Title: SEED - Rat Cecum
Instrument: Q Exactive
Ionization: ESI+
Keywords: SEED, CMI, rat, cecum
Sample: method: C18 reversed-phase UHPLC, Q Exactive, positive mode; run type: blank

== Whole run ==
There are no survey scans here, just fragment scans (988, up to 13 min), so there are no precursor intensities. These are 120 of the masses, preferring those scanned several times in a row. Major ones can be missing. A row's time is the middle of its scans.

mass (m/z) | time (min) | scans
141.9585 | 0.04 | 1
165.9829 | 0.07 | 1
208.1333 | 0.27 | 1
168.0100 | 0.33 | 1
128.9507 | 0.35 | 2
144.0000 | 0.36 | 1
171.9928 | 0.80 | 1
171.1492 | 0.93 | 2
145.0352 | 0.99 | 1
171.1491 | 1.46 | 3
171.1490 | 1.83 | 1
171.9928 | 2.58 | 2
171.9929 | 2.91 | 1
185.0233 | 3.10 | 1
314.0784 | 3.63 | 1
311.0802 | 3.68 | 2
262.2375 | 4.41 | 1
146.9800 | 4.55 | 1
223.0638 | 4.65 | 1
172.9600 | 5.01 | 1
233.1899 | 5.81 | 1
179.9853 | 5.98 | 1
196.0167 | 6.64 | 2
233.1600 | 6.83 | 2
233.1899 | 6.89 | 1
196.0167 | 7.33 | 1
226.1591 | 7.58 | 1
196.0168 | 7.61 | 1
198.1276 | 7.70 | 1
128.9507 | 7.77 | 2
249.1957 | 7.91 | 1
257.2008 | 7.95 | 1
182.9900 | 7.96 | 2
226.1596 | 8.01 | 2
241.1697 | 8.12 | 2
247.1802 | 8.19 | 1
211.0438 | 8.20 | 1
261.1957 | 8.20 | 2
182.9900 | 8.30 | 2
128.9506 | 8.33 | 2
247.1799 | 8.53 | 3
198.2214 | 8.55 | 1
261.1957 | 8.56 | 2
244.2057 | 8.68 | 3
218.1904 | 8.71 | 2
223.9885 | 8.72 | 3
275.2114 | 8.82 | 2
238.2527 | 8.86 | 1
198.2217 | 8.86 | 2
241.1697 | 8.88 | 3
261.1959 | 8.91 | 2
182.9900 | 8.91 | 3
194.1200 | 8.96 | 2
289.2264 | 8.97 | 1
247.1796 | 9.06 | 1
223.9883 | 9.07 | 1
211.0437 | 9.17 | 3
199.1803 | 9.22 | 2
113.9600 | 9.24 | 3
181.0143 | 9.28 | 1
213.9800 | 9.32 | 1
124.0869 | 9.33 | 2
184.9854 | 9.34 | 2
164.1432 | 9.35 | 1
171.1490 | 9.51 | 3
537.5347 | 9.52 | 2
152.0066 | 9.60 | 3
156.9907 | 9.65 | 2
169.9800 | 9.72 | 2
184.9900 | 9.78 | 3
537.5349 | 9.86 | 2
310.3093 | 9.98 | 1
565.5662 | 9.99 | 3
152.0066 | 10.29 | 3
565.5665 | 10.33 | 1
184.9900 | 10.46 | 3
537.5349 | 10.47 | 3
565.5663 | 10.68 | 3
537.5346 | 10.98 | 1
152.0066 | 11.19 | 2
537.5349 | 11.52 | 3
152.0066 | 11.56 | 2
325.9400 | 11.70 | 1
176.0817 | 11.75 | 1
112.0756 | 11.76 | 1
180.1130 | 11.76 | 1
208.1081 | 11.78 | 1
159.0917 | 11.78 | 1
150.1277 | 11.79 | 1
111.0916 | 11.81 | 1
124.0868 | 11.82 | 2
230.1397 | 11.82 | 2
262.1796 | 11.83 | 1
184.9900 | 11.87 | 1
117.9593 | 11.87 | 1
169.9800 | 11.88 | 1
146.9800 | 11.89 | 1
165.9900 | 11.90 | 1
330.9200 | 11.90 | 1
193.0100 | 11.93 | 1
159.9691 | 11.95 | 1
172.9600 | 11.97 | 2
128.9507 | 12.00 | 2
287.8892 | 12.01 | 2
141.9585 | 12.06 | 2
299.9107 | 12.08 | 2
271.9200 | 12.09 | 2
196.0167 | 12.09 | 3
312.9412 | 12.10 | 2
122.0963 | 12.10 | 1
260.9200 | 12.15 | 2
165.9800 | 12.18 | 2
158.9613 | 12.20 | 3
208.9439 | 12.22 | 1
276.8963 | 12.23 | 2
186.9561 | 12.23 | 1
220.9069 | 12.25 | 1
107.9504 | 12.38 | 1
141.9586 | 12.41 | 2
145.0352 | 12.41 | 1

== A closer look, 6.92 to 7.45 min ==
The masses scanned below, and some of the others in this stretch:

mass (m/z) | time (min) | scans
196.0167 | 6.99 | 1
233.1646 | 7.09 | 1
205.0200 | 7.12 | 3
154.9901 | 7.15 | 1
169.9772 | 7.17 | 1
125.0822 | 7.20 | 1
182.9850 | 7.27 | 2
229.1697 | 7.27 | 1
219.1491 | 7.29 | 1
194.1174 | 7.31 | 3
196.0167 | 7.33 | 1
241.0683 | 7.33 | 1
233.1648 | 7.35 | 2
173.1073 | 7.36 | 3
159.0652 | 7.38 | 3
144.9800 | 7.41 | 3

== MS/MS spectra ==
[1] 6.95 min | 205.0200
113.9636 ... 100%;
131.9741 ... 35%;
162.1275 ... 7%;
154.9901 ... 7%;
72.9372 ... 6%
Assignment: Reads as inorganic or metal-containing ion. (p = 0.80)

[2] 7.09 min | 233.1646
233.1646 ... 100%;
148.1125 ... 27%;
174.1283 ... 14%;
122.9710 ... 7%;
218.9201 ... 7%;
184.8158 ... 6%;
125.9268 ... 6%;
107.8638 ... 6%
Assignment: Best ion formula, uncertain: C14H21N2O+. (p = 0.65).
Peaks:
- 148.1125 C10H14N+ (loss of C4H7NO)
- 174.1283 C12H16N+ (loss of C2H5NO)
- 233.1646 precursor

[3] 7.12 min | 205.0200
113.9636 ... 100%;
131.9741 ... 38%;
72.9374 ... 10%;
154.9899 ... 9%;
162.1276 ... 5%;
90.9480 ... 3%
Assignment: Reads as inorganic or metal-containing ion. (p = 0.80)

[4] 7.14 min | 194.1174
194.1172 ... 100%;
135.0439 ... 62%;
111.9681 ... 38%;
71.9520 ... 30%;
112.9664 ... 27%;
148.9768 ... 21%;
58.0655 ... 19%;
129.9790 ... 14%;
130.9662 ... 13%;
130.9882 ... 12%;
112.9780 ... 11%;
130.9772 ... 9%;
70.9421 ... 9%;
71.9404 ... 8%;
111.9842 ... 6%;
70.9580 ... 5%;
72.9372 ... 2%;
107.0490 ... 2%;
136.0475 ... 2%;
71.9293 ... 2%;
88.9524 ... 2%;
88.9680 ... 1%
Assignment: C11H16NO2+; most likely C11H16NO2 as [M]+. No structure assigned.

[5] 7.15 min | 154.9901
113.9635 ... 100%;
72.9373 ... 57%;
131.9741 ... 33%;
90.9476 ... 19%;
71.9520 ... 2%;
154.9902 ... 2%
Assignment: Reads as inorganic or metal-containing ion. (p = 0.80)

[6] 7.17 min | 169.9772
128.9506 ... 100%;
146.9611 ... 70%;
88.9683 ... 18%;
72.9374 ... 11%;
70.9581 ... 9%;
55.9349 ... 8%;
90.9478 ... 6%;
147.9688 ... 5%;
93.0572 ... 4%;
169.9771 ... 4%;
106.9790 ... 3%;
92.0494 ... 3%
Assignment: Reads as inorganic or metal-containing ion. (p = 0.80)

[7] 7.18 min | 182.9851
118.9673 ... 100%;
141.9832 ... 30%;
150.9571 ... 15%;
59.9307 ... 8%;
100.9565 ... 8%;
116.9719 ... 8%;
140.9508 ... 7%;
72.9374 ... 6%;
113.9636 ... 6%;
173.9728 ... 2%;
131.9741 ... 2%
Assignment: Reads as inorganic or metal-containing ion. (p = 0.80)

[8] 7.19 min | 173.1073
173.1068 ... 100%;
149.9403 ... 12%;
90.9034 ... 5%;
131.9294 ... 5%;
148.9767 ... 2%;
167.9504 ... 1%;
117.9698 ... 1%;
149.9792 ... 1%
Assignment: Reads as inorganic or metal-containing ion. (p = 0.80)

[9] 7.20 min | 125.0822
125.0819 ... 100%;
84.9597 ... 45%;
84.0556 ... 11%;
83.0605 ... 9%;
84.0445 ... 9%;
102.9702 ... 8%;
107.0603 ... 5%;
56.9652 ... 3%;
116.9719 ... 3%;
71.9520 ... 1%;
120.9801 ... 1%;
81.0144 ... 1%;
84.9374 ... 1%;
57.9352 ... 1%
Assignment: C5H9N4+; most likely C5H8N4 as [M+H]+. No structure assigned.

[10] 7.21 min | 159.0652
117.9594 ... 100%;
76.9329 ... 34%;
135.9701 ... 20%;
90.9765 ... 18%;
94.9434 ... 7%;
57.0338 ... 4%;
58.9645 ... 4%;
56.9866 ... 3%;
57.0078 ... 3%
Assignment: Reads as inorganic or metal-containing ion. (p = 0.80)

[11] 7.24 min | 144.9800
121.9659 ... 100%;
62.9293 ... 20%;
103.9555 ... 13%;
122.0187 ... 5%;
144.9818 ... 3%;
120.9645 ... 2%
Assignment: Reads as inorganic or metal-containing ion. (p = 0.80)

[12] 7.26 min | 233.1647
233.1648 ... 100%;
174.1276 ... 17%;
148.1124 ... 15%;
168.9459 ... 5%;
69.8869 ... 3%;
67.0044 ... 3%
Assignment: C14H21N2O+; most likely C14H20N2O as [M+H]+. No structure assigned. (p = 0.83).
Peaks:
- 67.0044 C3HNO+•
- 148.1124 C10H14N+ (loss of C4H7NO)
- 174.1276 C12H16N+ (loss of C2H5NO)
- 233.1648 precursor

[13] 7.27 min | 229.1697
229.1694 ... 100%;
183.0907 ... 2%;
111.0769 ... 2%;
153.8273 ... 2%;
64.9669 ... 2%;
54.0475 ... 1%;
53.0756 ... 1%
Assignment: Best ion formula, uncertain: C15H21N2+. This scan alone may not settle the call.

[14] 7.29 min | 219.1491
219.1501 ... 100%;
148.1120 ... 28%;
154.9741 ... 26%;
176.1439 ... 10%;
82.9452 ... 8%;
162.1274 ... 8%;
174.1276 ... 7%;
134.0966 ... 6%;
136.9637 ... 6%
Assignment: C13H19N2O+; most likely C13H18N2O as [M+H]+. No structure assigned. This scan alone may not settle the call. (p = 0.79).
Peaks:
- 134.0966 C9H12N+ (loss of C4H7NO)
- 148.1120 C10H14N+ (loss of C3H5NO)
- 162.1274 C11H16N+ (loss of C2H3NO)
- 174.1276 C12H16N+ (loss of CH3NO)
- 176.1439 C12H18N+ (loss of HNCO)
- 219.1501 precursor

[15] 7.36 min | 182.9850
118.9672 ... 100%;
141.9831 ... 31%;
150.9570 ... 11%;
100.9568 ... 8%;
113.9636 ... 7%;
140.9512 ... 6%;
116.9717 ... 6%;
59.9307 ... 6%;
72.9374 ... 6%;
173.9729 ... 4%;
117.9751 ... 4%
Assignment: Reads as inorganic or metal-containing ion. (p = 0.80)

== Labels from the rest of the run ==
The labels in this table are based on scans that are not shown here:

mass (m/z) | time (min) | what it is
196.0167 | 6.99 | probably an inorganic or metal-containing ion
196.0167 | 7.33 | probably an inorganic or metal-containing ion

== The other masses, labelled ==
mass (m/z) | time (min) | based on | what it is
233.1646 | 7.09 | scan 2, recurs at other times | tentatively C14H21N2O+ (perhaps background, or a peak's tail)
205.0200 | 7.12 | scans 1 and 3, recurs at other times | probably an inorganic or metal-containing ion (perhaps background, or a peak's tail)
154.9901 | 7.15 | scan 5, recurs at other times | probably an inorganic or metal-containing ion (perhaps background, or a peak's tail)
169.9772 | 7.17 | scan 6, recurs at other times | probably an inorganic or metal-containing ion (perhaps background, or a peak's tail)
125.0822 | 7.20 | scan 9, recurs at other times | probably C5H8N4 [M+H]+ (perhaps background, or a peak's tail)
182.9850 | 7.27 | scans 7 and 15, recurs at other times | probably an inorganic or metal-containing ion (perhaps background, or a peak's tail)
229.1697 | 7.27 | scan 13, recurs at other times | tentatively C15H21N2+ (perhaps background, or a peak's tail)
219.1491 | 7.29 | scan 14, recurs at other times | probably C13H18N2O [M+H]+ (perhaps background, or a peak's tail)
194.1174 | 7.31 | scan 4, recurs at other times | probably C11H16NO2 [M]+ (perhaps background, or a peak's tail)
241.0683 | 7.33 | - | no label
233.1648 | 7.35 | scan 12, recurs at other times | probably C14H20N2O [M+H]+ (perhaps background, or a peak's tail)
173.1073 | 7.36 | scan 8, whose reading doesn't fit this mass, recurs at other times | no label (perhaps background, or a peak's tail)
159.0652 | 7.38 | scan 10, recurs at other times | probably an inorganic or metal-containing ion (perhaps background, or a peak's tail)
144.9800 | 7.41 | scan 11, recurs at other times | probably an inorganic or metal-containing ion (perhaps background, or a peak's tail)